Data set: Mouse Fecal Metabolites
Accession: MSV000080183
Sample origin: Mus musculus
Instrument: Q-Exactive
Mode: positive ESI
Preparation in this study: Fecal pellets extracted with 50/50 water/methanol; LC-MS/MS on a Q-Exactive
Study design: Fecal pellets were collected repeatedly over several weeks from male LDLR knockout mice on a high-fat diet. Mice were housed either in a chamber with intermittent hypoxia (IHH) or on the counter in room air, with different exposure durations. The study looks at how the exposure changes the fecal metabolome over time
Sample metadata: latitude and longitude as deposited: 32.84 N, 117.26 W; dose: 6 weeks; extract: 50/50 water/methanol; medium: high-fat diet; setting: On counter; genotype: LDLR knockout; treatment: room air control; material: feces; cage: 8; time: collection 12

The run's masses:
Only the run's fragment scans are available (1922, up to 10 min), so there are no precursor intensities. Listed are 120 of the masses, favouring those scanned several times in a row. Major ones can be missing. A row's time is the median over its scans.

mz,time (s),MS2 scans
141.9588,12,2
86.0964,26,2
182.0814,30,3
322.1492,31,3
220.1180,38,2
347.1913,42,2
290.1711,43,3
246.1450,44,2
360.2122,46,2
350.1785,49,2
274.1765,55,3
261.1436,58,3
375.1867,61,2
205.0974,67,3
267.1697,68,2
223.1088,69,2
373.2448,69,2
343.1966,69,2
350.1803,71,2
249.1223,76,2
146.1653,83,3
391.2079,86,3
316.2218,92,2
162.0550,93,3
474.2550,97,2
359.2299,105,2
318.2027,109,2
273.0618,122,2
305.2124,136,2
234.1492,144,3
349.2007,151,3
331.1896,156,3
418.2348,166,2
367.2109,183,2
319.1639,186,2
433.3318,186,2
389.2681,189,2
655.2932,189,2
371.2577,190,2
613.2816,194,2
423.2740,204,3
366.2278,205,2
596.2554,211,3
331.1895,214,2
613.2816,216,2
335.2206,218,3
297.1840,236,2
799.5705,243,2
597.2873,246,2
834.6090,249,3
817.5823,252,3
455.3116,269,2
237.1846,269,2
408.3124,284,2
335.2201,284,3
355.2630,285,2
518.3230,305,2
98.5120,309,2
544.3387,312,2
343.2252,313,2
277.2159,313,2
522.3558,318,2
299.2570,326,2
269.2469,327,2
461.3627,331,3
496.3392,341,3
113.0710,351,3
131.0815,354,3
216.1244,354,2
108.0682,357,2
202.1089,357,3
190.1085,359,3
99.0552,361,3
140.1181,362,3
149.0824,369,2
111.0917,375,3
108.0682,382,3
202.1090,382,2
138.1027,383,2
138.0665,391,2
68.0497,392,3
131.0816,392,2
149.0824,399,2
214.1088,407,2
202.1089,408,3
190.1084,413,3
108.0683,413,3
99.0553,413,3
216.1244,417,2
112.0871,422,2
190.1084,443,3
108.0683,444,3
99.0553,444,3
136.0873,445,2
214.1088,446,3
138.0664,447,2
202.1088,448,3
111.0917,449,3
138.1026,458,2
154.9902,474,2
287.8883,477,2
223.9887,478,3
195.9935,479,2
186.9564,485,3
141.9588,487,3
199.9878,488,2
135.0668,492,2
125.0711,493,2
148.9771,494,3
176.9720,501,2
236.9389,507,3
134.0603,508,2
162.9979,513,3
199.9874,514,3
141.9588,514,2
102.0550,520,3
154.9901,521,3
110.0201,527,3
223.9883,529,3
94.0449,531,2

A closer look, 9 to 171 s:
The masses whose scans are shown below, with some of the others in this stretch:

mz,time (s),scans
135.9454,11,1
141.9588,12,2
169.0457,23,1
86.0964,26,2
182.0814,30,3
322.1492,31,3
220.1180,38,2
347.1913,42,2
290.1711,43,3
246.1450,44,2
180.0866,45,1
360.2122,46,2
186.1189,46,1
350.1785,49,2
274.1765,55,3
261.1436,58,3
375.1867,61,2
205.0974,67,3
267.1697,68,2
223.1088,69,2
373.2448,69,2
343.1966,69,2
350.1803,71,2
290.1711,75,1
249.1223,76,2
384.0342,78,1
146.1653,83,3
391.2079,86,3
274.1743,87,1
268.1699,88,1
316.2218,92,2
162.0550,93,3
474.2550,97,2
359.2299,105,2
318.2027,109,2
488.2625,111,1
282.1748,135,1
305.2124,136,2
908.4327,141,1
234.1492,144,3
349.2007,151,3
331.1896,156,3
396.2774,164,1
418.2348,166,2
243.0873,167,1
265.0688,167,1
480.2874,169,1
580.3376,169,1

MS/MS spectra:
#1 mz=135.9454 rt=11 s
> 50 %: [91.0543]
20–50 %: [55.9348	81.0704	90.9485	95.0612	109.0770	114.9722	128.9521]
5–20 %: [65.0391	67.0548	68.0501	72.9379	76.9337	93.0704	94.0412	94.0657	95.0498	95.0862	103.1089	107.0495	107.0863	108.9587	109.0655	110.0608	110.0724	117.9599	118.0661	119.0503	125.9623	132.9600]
Reads as inorganic or metal-containing ion. This scan alone may not settle the call.

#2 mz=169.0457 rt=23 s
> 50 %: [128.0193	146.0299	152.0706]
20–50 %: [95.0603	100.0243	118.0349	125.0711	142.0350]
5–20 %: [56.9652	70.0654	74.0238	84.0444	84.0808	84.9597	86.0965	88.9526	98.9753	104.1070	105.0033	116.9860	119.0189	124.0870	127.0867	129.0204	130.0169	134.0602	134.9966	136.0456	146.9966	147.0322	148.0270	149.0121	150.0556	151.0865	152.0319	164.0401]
Neutral losses: HCN to 142.0350.

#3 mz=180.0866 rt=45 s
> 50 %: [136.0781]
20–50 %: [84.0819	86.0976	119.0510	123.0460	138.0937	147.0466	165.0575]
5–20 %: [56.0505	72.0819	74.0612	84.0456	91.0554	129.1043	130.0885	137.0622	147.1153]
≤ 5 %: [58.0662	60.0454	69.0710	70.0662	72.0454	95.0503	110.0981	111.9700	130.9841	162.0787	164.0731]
Best ion formula, uncertain: C6H14NO5+. This spectrum alone may not be enough to confirm it. Much of the strong signal is not assigned to this ion.

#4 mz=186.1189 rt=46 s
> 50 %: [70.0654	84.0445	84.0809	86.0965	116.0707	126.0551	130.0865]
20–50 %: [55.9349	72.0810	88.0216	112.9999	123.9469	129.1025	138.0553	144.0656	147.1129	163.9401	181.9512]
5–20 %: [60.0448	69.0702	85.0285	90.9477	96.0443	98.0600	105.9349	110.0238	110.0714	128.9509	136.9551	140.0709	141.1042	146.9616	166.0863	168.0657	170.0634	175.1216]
No confident match or formula.

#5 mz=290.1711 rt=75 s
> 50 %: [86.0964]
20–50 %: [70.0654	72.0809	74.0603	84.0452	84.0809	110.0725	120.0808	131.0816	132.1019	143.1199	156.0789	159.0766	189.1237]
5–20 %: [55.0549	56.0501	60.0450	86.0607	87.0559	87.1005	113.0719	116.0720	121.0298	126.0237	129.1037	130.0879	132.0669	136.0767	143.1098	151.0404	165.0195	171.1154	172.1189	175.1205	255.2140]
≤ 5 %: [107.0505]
C12H24N3O5+; most likely C12H23N3O5 as [M+H]+. No structure assigned. This scan alone may not settle the call.
Fragment ions:
  55.0549 C4H7+
  56.0501 C3H6N+
  60.0450 C2H6NO+
  70.0654 C4H8N+
  72.0809 C4H10N+
  74.0603 C3H8NO+
  84.0452 C4H6NO+
  84.0809 C5H10N+
  86.0607 C4H8NO+
  86.0964 C5H12N+
  87.0559 C3H7N2O+
  113.0719 C5H9N2O+
  120.0808 C8H10N+
  131.0816 C5H11N2O2+
  132.1019 C6H14NO2+
  159.0766 C6H11N2O3+
  189.1237 C8H17N2O3+
Structure candidates for C12H23N3O5 [M+H]+, most likely first:
  Gly-Thr-Ile, CCC(C)C(NC(=O)C(NC(=O)CN)C(C)O)C(=O)O, p=7%
  Ser-Ala-Ile, CCC(C)C(NC(=O)C(C)NC(=O)C(N)CO)C(=O)O, p=4%
  Gly-Ile-Thr, CCC(C)C(NC(=O)CN)C(=O)NC(C(=O)O)C(C)O, p=3%
  other, p=86%

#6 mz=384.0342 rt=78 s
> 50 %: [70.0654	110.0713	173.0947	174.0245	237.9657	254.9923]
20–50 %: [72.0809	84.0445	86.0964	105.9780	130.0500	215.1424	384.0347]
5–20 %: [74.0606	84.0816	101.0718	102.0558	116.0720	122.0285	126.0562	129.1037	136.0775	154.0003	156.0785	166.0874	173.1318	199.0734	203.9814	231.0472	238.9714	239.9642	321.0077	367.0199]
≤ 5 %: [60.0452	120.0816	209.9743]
Best ion formula, uncertain: C11H18N3O6S3+.
Fragment ions:
  60.0452 C2H6NO+
  70.0654 C4H8N+
  72.0809 C4H10N+
  74.0606 C3H8NO+
  84.0445 C4H6NO+
  84.0816 C5H10N+
  86.0964 C5H12N+
  101.0718 C4H9N2O+
  102.0558 C4H8NO2+
  110.0713 C5H8N3+
  120.0816 C8H10N+
  130.0500 C5H8NO3+
  173.0947 C10H11N3+•
  174.0245 C9H6N2S+•
  231.0472 C5H15N2O4S2+
  237.9657 C6H8NO3S3+
  239.9642 C5H6NO6S2+
  254.9923 C6H11N2O3S3+
  384.0347 C11H18N3O6S3+ (precursor)
Structure candidates for C11H19N3O7S3 [M+H-H2O]+, most likely first:
  NC(CCC(=O)NC(CSSSCC(N)C(=O)O)C(=O)O)C(=O)O (in silico), p=9%
  NC(CSSSCC(N)C(=O)NC(CCC(=O)O)C(=O)O)C(=O)O (in silico), p=8%
  other, p=83%

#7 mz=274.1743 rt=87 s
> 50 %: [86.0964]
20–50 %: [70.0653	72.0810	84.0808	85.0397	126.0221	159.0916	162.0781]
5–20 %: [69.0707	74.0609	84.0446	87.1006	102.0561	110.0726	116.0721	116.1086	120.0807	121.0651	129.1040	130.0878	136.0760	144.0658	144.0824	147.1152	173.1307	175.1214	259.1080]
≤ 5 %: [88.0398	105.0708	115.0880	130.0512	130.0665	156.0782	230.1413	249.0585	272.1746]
By mass alone: 86.0964 C5H12N+, 85.0397 C3H5N2O+, 84.0808 C5H10N+, 74.0609 C3H8NO+, 72.0810 C4H10N+, 70.0653 C4H8N+, 69.0707 C5H9+. Commonly read as 86.0964 (leucine or isoleucine immonium), 84.0808 (lysine or pipecolate immonium), 70.0653 (proline immonium), though other structures fit.

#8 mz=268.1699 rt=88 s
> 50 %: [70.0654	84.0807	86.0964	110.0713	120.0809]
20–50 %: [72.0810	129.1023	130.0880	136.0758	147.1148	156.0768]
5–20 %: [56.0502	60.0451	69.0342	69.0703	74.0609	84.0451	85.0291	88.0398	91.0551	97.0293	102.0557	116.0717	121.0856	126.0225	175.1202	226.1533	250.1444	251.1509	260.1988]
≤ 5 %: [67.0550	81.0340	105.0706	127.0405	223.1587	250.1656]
Candidate ion formulas, none certain: C18H22NO+ 0.74. Under C18H22NO+: fragment formulas: 136.0758 C8H10NO+, 120.0809 C8H10N+, 105.0706 C8H9+, 91.0551 C7H7+, 86.0964 C5H12N+, 84.0807 C5H10N+, 84.0451 C4H6NO+, 81.0340 C5H5O+, 74.0609 C3H8NO+, 72.0810 C4H10N+, 70.0654 C4H8N+, 69.0703 C5H9+, 69.0342 C4H5O+, 67.0550 C5H7+, 60.0451 C2H6NO+, 56.0502 C3H6N+.

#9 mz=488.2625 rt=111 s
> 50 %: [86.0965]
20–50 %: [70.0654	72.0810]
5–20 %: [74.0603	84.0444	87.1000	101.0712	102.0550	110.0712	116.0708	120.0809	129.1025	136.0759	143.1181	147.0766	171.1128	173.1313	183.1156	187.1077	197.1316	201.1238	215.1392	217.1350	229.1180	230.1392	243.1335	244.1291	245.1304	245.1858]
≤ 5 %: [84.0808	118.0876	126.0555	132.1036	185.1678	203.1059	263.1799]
By mass alone: 147.0766 C5H11N2O3+, 143.1181 C7H15N2O+, 136.0759 C8H10NO+, 129.1025 C6H13N2O+, 120.0809 C8H10N+, 116.0708 C5H10NO2+, 102.0550 C4H8NO2+, 101.0712 C4H9N2O+, 86.0965 C5H12N+, 84.0444 C4H6NO+, 74.0603 C3H8NO+, 72.0810 C4H10N+, 70.0654 C4H8N+. Commonly read as 86.0965 (leucine or isoleucine immonium), 70.0654 (proline immonium), though other structures fit.

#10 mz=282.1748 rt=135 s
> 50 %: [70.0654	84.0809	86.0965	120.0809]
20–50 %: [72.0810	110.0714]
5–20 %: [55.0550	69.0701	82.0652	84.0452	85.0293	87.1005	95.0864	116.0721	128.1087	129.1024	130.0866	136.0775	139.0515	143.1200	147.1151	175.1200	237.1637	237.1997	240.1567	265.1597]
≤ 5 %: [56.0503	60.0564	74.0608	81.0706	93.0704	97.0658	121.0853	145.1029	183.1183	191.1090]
By mass alone: 120.0809 C8H10N+, 95.0864 C7H11+, 86.0965 C5H12N+, 84.0809 C5H10N+, 82.0652 C5H8N+, 72.0810 C4H10N+, 70.0654 C4H8N+, 69.0701 C5H9+, 55.0550 C4H7+. Commonly read as 120.0809 (phenylalanine immonium), 86.0965 (leucine or isoleucine immonium), 84.0809 (lysine or pipecolate immonium), though other structures fit.

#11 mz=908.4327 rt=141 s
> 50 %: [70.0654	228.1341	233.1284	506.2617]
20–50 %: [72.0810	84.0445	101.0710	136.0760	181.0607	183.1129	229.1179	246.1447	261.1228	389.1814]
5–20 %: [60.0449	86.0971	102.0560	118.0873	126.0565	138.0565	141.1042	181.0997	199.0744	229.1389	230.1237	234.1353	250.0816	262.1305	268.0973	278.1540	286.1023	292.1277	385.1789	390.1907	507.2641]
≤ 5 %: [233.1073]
Best ion formula, uncertain: C40H62N9O15+.
Fragment ions:
  60.0449 C2H6NO+
  70.0654 C4H8N+
  72.0810 C4H10N+
  84.0445 C4H6NO+
  86.0971 C5H12N+
  101.0710 C4H9N2O+
  136.0760 C8H10NO+
  181.0607 C8H9N2O3+
  183.1129 C9H15N2O2+
  228.1341 C10H18N3O3+
  229.1179 C10H17N2O4+
  233.1073 C16H13N2+
  233.1284 C13H17N2O2+
  234.1353 C11H16N5O+
  250.0816 C11H12N3O4+
  261.1228 C14H17N2O3+
  262.1305 C12H16N5O2+
  268.0973 C16H14NO3+
  278.1540 C19H20NO+

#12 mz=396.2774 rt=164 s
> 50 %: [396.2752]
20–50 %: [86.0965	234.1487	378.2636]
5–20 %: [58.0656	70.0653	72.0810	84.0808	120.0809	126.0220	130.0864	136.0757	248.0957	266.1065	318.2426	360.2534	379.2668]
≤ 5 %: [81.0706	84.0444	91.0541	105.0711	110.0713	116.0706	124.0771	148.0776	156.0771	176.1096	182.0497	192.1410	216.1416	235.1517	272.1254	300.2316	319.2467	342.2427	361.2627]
By mass alone: 130.0864 C6H12NO2+, 120.0809 C8H10N+, 116.0706 C5H10NO2+, 91.0541 C7H7+, 86.0965 C5H12N+, 84.0808 C5H10N+, 84.0444 C4H6NO+, 81.0706 C6H9+, 72.0810 C4H10N+, 70.0653 C4H8N+, 58.0656 C3H8N+. Commonly read as 120.0809 (phenylalanine immonium), 86.0965 (leucine or isoleucine immonium), 84.0808 (lysine or pipecolate immonium), though other structures fit.

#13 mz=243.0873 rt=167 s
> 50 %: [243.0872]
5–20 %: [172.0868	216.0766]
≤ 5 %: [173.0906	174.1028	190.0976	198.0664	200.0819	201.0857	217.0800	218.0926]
C12H10N4O2, seen as [M+H]+. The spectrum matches lumichrome, n1c2cc(C)c(C)cc2nc2nc(O)nc(O)c12 (MSI level 2). Regioisomers cannot be ruled out by MS2.
Fragment ions:
  172.0868 C10H10N3+ (C2HNO2 lost)
  198.0664 C11H8N3O+ (CH3NO lost)
  200.0819 C11H10N3O+ (HNCO lost)
  216.0766 C11H10N3O2+ (HCN lost)
  243.0872 C12H11N4O2+ (precursor)

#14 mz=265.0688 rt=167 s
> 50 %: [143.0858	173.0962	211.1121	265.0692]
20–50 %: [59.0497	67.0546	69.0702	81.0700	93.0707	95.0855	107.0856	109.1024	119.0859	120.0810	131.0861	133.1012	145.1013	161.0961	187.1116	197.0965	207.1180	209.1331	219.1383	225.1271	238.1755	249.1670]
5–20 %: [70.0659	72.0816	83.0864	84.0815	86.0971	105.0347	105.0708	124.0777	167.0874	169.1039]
Elutes with scan 13, and the two masses fit one molecule, C12H10N4O2, as [M+H]+ there and [M+Na]+ here. The ion is then C12H10N4NaO2+.

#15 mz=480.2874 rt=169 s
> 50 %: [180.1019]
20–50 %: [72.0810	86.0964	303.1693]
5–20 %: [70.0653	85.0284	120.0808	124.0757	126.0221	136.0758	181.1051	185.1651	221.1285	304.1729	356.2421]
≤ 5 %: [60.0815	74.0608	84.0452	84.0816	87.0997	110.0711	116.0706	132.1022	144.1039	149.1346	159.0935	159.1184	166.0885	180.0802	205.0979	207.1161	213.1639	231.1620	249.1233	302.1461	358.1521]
By mass alone: 120.0808 C8H10N+, 86.0964 C5H12N+, 85.0284 C4H5O2+, 72.0810 C4H10N+, 70.0653 C4H8N+. Commonly read as 86.0964 (leucine or isoleucine immonium), 70.0653 (proline immonium), though other structures fit.

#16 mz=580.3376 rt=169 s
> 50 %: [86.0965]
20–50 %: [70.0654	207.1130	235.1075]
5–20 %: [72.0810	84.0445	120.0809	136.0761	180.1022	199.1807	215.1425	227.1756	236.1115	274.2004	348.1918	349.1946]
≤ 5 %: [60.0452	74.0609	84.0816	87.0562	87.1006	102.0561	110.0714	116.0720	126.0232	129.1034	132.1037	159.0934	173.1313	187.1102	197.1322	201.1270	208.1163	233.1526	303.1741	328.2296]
C28H46N5O8+; most likely C28H45N5O8 as [M+H]+. No structure assigned. This scan alone may not settle the call.
Fragment ions:
  70.0654 C4H8N+
  72.0810 C4H10N+
  84.0445 C4H6NO+
  86.0965 C5H12N+
  110.0714 C5H8N3+
  120.0809 C8H10N+
  136.0761 C8H10NO+
  180.1022 C10H14NO2+
  199.1807 C11H23N2O+
  207.1130 C11H15N2O2+
  215.1425 C15H19O+
  227.1756 C12H23N2O2+
  235.1075 C12H15N2O3+
  274.2004 C14H28NO4+
  348.1918 C18H26N3O4+

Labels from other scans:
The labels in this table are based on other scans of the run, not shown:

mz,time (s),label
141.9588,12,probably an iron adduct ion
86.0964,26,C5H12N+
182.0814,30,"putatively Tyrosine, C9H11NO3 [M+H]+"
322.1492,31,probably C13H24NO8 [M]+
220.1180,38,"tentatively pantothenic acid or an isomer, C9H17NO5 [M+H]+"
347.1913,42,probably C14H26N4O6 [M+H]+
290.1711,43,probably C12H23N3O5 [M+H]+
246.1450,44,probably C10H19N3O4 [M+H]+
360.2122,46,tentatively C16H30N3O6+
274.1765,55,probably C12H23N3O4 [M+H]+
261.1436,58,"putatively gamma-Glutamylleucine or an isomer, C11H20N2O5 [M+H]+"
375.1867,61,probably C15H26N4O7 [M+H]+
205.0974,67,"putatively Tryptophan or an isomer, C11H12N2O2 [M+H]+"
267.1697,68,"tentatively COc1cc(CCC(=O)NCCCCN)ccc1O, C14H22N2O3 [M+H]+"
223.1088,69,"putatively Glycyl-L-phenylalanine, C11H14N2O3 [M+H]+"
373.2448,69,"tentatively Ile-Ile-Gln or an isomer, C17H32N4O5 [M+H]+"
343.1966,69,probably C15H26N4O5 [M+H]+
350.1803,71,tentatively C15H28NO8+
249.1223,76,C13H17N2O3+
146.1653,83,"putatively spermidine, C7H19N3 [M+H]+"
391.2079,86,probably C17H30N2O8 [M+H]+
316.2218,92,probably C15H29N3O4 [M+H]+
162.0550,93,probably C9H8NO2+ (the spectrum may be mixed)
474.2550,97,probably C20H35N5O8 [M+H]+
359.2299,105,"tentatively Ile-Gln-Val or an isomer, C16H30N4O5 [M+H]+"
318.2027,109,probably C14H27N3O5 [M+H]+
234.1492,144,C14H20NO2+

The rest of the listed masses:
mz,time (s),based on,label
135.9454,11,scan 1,probably an inorganic or metal-containing ion
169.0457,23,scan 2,no label
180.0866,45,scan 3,tentatively C6H14NO5+ (the spectrum may be mixed)
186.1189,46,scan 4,no label
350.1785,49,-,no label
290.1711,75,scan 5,probably C12H23N3O5 [M+H]+
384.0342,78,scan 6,tentatively C11H18N3O6S3+
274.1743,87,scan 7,no label
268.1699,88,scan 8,no label
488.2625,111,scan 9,no label
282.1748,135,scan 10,no label
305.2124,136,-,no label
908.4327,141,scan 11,tentatively C40H62N9O15+
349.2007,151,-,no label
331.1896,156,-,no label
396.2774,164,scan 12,no label
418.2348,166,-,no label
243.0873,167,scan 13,"putatively lumichrome, C12H10N4O2 [M+H]+"
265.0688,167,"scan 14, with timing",probably [M+Na]+ of the molecule that gives 243.0873 (putatively lumichrome)
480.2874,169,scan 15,no label
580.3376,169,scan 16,probably C28H45N5O8 [M+H]+

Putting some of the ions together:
- At 167 s, 2 masses probably come from one molecule, putatively lumichrome (C12H10N4O2): 243.0873 [M+H]+ and 265.0688 [M+Na]+.